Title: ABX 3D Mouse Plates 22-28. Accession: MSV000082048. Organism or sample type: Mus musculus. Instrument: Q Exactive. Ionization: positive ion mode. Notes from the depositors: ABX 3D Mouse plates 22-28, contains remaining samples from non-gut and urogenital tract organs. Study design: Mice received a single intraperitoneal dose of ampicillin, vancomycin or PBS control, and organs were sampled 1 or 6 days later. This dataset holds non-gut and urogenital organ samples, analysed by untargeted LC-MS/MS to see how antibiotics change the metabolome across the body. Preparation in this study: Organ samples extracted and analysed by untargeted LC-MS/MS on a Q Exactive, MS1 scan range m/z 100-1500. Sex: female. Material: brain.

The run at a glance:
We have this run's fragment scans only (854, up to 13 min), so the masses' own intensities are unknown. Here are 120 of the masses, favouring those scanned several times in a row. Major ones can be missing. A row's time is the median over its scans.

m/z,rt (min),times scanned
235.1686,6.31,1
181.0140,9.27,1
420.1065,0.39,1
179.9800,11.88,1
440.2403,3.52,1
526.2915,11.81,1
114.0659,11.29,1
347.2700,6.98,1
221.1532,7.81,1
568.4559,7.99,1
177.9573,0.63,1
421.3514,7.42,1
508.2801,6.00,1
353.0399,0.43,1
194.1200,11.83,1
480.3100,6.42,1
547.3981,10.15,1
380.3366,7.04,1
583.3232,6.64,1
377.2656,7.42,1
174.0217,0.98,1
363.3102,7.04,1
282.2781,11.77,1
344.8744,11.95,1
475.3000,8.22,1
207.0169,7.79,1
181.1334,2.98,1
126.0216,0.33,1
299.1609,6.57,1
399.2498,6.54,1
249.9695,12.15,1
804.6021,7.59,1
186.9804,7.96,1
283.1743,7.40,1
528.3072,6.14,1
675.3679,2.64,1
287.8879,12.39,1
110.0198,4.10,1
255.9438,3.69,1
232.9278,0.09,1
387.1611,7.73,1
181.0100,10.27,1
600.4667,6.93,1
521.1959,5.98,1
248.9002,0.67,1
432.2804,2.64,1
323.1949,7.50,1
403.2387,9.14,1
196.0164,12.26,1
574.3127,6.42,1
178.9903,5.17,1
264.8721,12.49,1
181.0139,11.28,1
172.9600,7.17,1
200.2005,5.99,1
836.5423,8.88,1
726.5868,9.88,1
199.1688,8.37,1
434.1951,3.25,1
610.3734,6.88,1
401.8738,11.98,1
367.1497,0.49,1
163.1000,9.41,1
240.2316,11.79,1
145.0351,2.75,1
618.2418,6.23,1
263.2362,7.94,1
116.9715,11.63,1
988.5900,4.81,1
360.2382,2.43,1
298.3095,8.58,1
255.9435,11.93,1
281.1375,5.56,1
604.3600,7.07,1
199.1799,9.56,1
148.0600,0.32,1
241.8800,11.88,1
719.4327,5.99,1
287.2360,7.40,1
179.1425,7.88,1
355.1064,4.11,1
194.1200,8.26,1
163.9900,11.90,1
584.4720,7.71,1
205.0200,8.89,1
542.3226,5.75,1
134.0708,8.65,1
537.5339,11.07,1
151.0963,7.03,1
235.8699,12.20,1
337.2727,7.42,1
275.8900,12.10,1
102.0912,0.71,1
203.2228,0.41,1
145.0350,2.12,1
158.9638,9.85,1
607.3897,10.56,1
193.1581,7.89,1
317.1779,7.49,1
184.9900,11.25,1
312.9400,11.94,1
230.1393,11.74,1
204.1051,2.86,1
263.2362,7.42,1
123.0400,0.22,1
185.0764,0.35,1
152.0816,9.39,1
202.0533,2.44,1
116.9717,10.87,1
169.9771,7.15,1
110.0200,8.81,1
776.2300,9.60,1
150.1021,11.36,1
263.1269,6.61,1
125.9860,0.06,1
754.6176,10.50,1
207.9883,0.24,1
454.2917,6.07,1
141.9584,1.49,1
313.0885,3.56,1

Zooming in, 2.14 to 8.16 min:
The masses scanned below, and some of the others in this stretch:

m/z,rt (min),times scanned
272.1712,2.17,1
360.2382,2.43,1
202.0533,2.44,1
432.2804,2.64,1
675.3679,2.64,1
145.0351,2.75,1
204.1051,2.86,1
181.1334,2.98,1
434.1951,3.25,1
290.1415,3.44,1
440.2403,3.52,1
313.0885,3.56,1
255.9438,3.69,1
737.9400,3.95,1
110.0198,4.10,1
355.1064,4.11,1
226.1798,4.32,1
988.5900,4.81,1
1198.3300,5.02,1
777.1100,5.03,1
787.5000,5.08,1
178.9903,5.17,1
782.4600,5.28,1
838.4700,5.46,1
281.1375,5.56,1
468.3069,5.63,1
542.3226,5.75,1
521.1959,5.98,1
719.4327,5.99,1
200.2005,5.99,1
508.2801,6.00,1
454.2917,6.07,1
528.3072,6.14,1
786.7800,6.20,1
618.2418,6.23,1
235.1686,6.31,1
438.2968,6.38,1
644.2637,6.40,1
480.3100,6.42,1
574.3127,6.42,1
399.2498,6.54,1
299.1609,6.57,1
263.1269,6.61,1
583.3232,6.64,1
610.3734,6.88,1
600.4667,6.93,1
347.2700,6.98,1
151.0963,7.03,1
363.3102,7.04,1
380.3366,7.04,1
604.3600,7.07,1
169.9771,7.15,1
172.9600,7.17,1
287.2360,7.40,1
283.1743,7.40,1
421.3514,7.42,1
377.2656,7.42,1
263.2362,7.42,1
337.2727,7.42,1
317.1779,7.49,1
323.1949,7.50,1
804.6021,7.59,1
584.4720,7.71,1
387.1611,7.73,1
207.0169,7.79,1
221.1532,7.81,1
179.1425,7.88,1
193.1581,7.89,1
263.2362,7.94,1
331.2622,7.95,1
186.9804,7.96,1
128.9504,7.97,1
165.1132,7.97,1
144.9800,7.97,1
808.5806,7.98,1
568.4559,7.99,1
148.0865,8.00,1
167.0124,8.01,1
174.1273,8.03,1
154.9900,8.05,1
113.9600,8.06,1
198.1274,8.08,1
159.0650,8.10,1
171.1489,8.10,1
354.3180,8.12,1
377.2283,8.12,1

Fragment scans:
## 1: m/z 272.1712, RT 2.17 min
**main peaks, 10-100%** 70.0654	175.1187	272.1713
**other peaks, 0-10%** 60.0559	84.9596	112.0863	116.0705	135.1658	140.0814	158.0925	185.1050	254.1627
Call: [M+H]+ of C11H21N5O3; a weak lead is Prolylarginine, N=C(N)NCCCC(NC(=O)C1CCCN1)C(=O)O or something close to it.
Peak assignments:
- 70.0654: C4H8N+
- 112.0863: C5H10N3+ (loss of C6H12N2O3)
- 116.0705: C5H10NO2+ (loss of C6H12N4O)
- 140.0814: C6H10N3O+ (loss of C5H12N2O2)
- 158.0925: C6H12N3O2+ (loss of C5H10N2O)
- 175.1187: C6H15N4O2+ (loss of C5H7NO)
- 272.1713: precursor
Possible structures for C11H21N5O3 [M+H]+ (probability):
- Prolylarginine, N=C(N)NCCCC(NC(=O)C1CCCN1)C(=O)O, p=0.30
- something else, p=0.70

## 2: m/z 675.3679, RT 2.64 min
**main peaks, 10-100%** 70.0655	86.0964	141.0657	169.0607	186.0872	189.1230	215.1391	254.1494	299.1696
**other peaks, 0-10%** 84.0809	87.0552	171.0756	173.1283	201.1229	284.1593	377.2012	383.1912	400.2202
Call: By mass alone: 173.1283 C8H17N2O2+, 169.0607 C7H9N2O3+, 141.0657 C6H9N2O2+, 86.0964 C5H12N+, 70.0655 C4H8N+. Formula: undetermined. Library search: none.

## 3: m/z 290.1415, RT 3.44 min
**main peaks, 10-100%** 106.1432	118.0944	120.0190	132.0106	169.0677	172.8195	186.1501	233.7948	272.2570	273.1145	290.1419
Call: Ion formula probably C13H24NO4S+. This scan alone may not settle the call.

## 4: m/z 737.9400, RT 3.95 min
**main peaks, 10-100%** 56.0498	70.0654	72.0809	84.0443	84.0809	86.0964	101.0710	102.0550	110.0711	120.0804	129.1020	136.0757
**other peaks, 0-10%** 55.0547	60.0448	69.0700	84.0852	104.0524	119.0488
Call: By mass alone: 136.0757 C8H10NO+, 129.1020 C6H13N2O+, 120.0804 C8H10N+, 110.0711 C5H8N3+, 102.0550 C4H8NO2+, 101.0710 C4H9N2O+, 86.0964 C5H12N+, 84.0809 C5H10N+, 84.0443 C4H6NO+, 72.0809 C4H10N+, 70.0654 C4H8N+, 69.0700 C5H9+, 60.0448 C2H6NO+, 56.0498 C3H6N+, 55.0547 C4H7+. Formula: undetermined. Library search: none.

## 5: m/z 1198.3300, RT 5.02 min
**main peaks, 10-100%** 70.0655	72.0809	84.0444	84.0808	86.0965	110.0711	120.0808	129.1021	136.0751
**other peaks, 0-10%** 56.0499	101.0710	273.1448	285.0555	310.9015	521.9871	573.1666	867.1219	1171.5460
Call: By mass alone: 136.0751 C8H10NO+, 129.1021 C6H13N2O+, 120.0808 C8H10N+, 110.0711 C5H8N3+, 101.0710 C4H9N2O+, 86.0965 C5H12N+, 84.0808 C5H10N+, 84.0444 C4H6NO+, 72.0809 C4H10N+, 70.0655 C4H8N+, 56.0499 C3H6N+. Formula: undetermined. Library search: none.

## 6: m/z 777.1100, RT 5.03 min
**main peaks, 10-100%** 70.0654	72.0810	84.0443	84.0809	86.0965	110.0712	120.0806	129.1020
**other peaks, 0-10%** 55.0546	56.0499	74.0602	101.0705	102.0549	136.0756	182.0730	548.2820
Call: By mass alone: 136.0756 C8H10NO+, 129.1020 C6H13N2O+, 120.0806 C8H10N+, 110.0712 C5H8N3+, 102.0549 C4H8NO2+, 101.0705 C4H9N2O+, 86.0965 C5H12N+, 84.0809 C5H10N+, 84.0443 C4H6NO+, 74.0602 C3H8NO+, 72.0810 C4H10N+, 70.0654 C4H8N+, 56.0499 C3H6N+, 55.0546 C4H7+. Formula: undetermined. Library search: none.

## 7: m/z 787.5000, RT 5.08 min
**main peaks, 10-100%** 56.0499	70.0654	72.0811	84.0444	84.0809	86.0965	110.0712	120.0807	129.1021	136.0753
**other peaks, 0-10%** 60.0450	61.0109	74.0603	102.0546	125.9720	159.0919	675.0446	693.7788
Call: By mass alone: 159.0919 C10H11N2+, 136.0753 C8H10NO+, 129.1021 C6H13N2O+, 120.0807 C8H10N+, 110.0712 C5H8N3+, 102.0546 C4H8NO2+, 86.0965 C5H12N+, 84.0809 C5H10N+, 84.0444 C4H6NO+, 74.0603 C3H8NO+, 72.0811 C4H10N+, 70.0654 C4H8N+, 56.0499 C3H6N+. Formula: undetermined. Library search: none.

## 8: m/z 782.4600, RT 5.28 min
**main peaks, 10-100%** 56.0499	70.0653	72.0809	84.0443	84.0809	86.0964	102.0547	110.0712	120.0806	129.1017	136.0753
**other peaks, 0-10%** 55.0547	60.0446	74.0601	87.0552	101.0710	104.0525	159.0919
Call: By mass alone: 159.0919 C10H11N2+, 136.0753 C8H10NO+, 129.1017 C6H13N2O+, 120.0806 C8H10N+, 110.0712 C5H8N3+, 102.0547 C4H8NO2+, 101.0710 C4H9N2O+, 87.0552 C3H7N2O+, 86.0964 C5H12N+, 84.0809 C5H10N+, 84.0443 C4H6NO+, 74.0601 C3H8NO+, 72.0809 C4H10N+, 70.0653 C4H8N+, 60.0446 C2H6NO+, 56.0499 C3H6N+, 55.0547 C4H7+. Formula: undetermined. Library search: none.

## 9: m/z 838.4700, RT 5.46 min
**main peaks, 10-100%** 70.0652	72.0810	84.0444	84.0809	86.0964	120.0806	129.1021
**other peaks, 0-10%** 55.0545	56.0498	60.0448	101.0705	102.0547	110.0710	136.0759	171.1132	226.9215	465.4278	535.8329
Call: By mass alone: 136.0759 C8H10NO+, 129.1021 C6H13N2O+, 120.0806 C8H10N+, 110.0710 C5H8N3+, 102.0547 C4H8NO2+, 101.0705 C4H9N2O+, 86.0964 C5H12N+, 84.0809 C5H10N+, 84.0444 C4H6NO+, 72.0810 C4H10N+, 70.0652 C4H8N+, 60.0448 C2H6NO+, 56.0498 C3H6N+, 55.0545 C4H7+. Formula: undetermined. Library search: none.

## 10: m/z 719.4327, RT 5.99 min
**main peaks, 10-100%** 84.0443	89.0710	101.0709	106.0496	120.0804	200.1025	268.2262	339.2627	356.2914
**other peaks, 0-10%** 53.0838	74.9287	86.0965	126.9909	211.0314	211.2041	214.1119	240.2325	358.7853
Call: [M+H]+ of C36H58N6O9; a weak lead is CCCCCCCCCCCCCC(=O)NCC(=O)NC(C)C(=O)NC(CCC(N)=O)C(=O)NC(Cc1ccccc1)C(=O)NC(CO)C(=O)O or something close to it.
Peak assignments:
- 84.0443: C4H6NO+
- 86.0965: C5H12N+
- 89.0710: C3H9N2O+
- 101.0709: C4H9N2O+
- 106.0496: C3H8NO3+
- 120.0804: C8H10N+
- 200.1025: C8H14N3O3+
- 240.2325: C15H30NO+
- 268.2262: C16H30NO2+

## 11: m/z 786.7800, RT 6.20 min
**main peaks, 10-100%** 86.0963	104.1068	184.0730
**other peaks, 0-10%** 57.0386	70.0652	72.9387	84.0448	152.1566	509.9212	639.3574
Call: By mass alone: 104.1068 C5H14NO+, 86.0963 C5H12N+. Formula: undetermined. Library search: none.

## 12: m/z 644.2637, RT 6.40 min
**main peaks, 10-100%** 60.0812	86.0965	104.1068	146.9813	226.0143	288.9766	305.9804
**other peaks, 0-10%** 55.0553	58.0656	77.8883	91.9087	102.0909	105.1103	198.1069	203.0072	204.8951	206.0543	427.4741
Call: By mass alone: 104.1068 C5H14NO+, 102.0909 C5H12NO+, 86.0965 C5H12N+, 60.0812 C3H10N+, 58.0656 C3H8N+. Candidate ion formulas, none certain: C24H48NNaO15P+ 0.41. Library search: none.

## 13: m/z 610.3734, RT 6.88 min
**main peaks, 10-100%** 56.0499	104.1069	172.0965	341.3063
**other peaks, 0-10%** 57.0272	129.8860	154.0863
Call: [M+H]+ of C29H56NO10P; a weak lead is CCCCCCCCCCCCCCCCCC(=O)OCC(O)COP(=O)(O)OCC(NC(=O)CCCC)C(=O)O or something close to it.
Peak assignments:
- 56.0499: C3H6N+
- 104.1069: C5H14NO+
- 154.0863: C8H12NO2+
- 172.0965: C8H14NO3+

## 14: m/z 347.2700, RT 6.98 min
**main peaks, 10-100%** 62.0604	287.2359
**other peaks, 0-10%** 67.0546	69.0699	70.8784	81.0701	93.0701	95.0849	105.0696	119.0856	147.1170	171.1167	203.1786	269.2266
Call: By mass alone: 171.1167 C13H15+, 147.1170 C11H15+, 119.0856 C9H11+, 105.0696 C8H9+, 95.0849 C7H11+, 93.0701 C7H9+, 81.0701 C6H9+, 69.0699 C5H9+, 67.0546 C5H7+, 62.0604 C2H8NO+. Formula: undetermined. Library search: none.

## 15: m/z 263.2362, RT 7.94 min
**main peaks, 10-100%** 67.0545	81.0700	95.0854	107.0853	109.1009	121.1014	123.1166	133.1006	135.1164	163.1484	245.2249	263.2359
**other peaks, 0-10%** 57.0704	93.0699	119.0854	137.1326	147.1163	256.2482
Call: Ion formula C18H31O+; adduct and structure open.
Peak assignments:
- 57.0704: C4H9+
- 67.0545: C5H7+ (loss of C13H24O)
- 81.0700: C6H9+ (loss of C12H22O)
- 93.0699: C7H9+ (loss of C11H22O)
- 95.0854: C7H11+ (loss of C11H20O)
- 107.0853: C8H11+ (loss of C10H20O)
- 109.1009: C8H13+ (loss of C10H18O)
- 119.0854: C9H11+ (loss of C9H20O)
- 121.1014: C9H13+ (loss of C9H18O)
- 123.1166: C9H15+ (loss of C9H16O)
- 133.1006: C10H13+ (loss of C8H18O)
- 135.1164: C10H15+ (loss of C8H16O)
- 137.1326: C10H17+ (loss of C8H14O)
- 147.1163: C11H15+ (loss of C7H16O)
- 163.1484: C12H19+ (loss of C6H12O)
- 263.2359: precursor

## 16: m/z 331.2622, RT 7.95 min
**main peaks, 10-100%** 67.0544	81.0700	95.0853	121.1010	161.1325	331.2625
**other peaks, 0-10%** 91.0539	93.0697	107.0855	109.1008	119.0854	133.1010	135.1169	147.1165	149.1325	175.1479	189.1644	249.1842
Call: A weak lead: FA 22:4;O, C22H36O3, [M+H-H2O]+.
Peak assignments:
- 67.0544: C5H7+
- 81.0700: C6H9+
- 91.0539: C7H7+
- 93.0697: C7H9+
- 95.0853: C7H11+
- 107.0855: C8H11+
- 109.1008: C8H13+
- 119.0854: C9H11+
- 121.1010: C9H13+
- 133.1010: C10H13+ (loss of C12H22O2)
- 135.1169: C10H15+ (loss of C12H20O2)
- 147.1165: C11H15+ (loss of C11H20O2)
- 149.1325: C11H17+ (loss of C11H18O2)
- 161.1325: C12H17+ (loss of C10H18O2)
- 175.1479: C13H19+ (loss of C9H16O2)
- 189.1644: C14H21+ (loss of C8H14O2)
- 249.1842: C16H25O2+ (loss of C6H10)
- 331.2625: precursor

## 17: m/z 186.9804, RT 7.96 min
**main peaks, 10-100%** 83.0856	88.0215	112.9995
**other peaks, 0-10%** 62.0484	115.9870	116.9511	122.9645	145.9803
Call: Likely inorganic or metal-containing ion. This scan alone may not settle the call.

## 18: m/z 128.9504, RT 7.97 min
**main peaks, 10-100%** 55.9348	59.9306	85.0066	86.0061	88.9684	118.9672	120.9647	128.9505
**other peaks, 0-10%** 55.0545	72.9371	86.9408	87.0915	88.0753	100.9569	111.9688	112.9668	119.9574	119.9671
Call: Likely inorganic or metal-containing ion.

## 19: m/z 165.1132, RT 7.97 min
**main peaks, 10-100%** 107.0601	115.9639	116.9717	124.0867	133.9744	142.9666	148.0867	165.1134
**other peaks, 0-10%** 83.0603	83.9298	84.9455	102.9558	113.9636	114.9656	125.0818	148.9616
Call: Ion formula probably C8H13N4+. Some main peaks are unassigned, so the spectrum may be mixed.

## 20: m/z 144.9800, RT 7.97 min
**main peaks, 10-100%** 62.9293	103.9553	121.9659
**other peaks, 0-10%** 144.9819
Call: Likely inorganic or metal-containing ion. This scan alone may not settle the call.

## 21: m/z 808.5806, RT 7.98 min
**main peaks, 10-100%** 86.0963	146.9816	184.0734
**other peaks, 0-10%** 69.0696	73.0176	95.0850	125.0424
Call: Likely formula C44H84NO8P ([M+Na]+, ion C44H84NNaO8P+).
Peak assignments:
- 69.0696: C5H9+
- 86.0963: C5H12N+
- 95.0850: C7H11+
- 146.9816: C2H5NaO4P+

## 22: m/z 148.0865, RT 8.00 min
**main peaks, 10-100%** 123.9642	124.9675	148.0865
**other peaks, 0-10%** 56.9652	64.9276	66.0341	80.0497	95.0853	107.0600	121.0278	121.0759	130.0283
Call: Ion formula C8H10N3+; adduct and structure open. This scan alone may not settle the call.

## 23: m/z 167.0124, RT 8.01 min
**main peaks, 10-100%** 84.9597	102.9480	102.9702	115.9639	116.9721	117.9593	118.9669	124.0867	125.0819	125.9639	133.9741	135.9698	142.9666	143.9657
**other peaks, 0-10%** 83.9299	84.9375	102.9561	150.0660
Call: Likely inorganic or metal-containing ion.

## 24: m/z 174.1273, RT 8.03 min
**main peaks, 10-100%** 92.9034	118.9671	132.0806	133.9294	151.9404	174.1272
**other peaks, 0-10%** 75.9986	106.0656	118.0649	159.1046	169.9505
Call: Ion formula C12H16N+; adduct and structure open. This scan alone may not settle the call.

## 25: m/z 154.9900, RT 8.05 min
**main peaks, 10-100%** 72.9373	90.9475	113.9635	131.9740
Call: Likely inorganic or metal-containing ion.

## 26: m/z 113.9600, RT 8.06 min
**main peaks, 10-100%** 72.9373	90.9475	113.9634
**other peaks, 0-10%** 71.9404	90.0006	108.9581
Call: Likely inorganic or metal-containing ion.

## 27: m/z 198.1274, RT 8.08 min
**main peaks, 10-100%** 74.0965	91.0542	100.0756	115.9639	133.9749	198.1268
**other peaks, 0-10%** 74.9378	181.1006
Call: Ion formula C14H16N+; adduct and structure open.

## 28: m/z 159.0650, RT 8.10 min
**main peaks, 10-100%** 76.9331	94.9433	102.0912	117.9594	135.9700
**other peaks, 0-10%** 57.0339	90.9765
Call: Likely inorganic or metal-containing ion. This scan alone may not settle the call.

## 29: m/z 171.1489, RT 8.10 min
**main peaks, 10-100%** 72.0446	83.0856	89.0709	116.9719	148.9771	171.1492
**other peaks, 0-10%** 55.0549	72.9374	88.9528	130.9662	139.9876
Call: [M+H]+ of C9H18N2O; best candidate, uncertain: 3-Cyclohexyl-1,1-dimethylurea, CN(C)C(=O)NC1CCCCC1.
Peak assignments:
- 55.0549: C4H7+ (loss of C5H12N2O)
- 72.0446: C3H6NO+ (loss of C6H13N)
- 83.0856: C6H11+ (loss of C3H8N2O)
- 89.0709: C3H9N2O+ (loss of C6H10)
- 171.1492: precursor
Possible structures for C9H18N2O [M+H]+ (probability):
- 3-Cyclohexyl-1,1-dimethylurea, CN(C)C(=O)NC1CCCCC1, p=0.58
- something else, p=0.42

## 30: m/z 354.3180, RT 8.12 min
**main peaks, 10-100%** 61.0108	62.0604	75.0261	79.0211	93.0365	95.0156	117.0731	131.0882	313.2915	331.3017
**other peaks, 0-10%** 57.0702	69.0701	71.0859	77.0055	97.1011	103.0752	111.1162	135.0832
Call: By mass alone: 103.0752 C5H11O2+, 71.0859 C5H11+, 62.0604 C2H8NO+, 57.0702 C4H9+. Formula: undetermined. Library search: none.

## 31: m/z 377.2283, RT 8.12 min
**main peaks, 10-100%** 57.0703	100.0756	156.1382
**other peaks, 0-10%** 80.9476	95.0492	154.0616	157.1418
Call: By mass alone: 156.1382 C9H18NO+, 100.0756 C5H10NO+, 57.0703 C4H9+. Candidate ion formulas, none certain: C17H33N2O7+ 0.11. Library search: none.

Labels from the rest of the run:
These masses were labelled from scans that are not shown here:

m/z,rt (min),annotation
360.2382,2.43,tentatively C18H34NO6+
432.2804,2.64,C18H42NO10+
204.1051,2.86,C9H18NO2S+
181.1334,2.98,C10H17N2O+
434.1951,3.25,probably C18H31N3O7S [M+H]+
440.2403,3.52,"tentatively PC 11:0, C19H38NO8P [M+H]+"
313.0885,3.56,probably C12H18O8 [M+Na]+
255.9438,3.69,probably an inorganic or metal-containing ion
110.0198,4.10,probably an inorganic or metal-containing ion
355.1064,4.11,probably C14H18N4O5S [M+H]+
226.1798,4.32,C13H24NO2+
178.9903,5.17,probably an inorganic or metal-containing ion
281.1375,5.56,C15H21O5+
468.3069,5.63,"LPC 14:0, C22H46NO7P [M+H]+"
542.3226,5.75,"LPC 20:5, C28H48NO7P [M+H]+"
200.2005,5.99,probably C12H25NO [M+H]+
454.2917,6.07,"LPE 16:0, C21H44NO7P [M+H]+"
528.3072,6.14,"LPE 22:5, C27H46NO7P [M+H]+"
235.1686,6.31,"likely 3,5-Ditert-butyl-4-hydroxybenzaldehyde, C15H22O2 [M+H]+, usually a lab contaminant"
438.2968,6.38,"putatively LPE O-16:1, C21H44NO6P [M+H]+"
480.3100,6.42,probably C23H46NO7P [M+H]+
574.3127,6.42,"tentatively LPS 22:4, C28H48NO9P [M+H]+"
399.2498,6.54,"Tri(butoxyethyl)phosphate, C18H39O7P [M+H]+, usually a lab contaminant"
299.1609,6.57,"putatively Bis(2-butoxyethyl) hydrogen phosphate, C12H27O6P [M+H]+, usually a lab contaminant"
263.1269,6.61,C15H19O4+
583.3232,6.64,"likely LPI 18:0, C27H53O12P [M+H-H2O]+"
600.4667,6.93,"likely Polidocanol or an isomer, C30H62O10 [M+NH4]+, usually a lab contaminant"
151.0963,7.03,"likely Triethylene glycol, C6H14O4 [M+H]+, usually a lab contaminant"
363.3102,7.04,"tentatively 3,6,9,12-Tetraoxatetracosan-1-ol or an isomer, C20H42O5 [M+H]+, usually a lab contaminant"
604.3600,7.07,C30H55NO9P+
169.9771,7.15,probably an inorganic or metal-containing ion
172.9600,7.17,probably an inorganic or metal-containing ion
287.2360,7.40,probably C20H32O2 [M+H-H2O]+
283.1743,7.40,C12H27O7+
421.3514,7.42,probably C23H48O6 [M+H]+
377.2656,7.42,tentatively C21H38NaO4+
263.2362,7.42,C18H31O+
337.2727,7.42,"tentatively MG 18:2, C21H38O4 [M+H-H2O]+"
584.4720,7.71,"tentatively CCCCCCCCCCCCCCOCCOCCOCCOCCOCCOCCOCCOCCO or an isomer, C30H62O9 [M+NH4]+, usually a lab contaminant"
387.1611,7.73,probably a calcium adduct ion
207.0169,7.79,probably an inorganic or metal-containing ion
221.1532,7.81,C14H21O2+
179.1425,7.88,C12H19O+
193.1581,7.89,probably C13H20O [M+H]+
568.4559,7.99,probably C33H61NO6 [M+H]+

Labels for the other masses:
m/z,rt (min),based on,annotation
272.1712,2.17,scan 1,"tentatively Prolylarginine or an isomer, C11H21N5O3 [M+H]+"
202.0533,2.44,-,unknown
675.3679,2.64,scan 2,unknown
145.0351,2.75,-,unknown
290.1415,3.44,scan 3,tentatively C13H24NO4S+
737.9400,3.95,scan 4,unknown
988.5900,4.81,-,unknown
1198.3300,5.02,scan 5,unknown
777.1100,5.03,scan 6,unknown
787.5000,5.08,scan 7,unknown
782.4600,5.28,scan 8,unknown
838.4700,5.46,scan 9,unknown
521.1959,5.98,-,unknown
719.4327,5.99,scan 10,"tentatively CCCCCCCCCCCCCC(=O)NCC(=O)NC(C)C(=O)NC(CCC(N)=O)C(=O)NC(Cc1ccccc1)C(=O)NC(CO)C(=O)O or an isomer, C36H58N6O9 [M+H]+"
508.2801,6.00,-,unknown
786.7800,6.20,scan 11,unknown
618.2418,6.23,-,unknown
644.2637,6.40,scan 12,unknown
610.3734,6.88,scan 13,"tentatively CCCCCCCCCCCCCCCCCC(=O)OCC(O)COP(=O)(O)OCC(NC(=O)CCCC)C(=O)O or an isomer, C29H56NO10P [M+H]+"
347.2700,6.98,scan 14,unknown
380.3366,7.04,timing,"probably [M+NH4]+ of the molecule that gives 363.3102 (tentatively 3,6,9,12-Tetraoxatetracosan-1-ol or an isomer), usually a lab contaminant"
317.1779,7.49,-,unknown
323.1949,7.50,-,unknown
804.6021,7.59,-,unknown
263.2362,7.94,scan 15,C18H31O+
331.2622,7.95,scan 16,"tentatively FA 22:4;O, C22H36O3 [M+H-H2O]+"
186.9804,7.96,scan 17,probably an inorganic or metal-containing ion
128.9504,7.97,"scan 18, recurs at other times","probably an inorganic or metal-containing ion (perhaps background, or a peak's tail)"
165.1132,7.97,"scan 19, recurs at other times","tentatively C8H13N4+ (the spectrum may be mixed) (perhaps background, or a peak's tail)"
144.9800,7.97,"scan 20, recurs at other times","probably an inorganic or metal-containing ion (perhaps background, or a peak's tail)"
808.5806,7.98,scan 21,probably C44H84NO8P [M+Na]+
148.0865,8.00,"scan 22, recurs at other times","probably C8H10N3+ (perhaps background, or a peak's tail)"
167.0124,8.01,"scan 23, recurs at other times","probably an inorganic or metal-containing ion (perhaps background, or a peak's tail)"
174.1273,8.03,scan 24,probably C12H16N+
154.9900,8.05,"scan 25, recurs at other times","probably an inorganic or metal-containing ion (perhaps background, or a peak's tail)"
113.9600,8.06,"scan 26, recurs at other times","probably an inorganic or metal-containing ion (perhaps background, or a peak's tail)"
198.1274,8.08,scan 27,probably C14H16N+
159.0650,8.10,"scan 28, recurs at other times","probably an inorganic or metal-containing ion (perhaps background, or a peak's tail)"
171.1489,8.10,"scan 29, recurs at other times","tentatively 3-Cyclohexyl-1,1-dimethylurea, C9H18N2O [M+H]+ (perhaps background, or a peak's tail)"
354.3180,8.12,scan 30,unknown
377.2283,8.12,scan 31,unknown

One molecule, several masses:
- At 7.04 min, 2 masses probably come from one molecule, tentatively 3,6,9,12-Tetraoxatetracosan-1-ol or an isomer (C20H42O5), usually a lab contaminant: 363.3102 [M+H]+ and 380.3366 [M+NH4]+.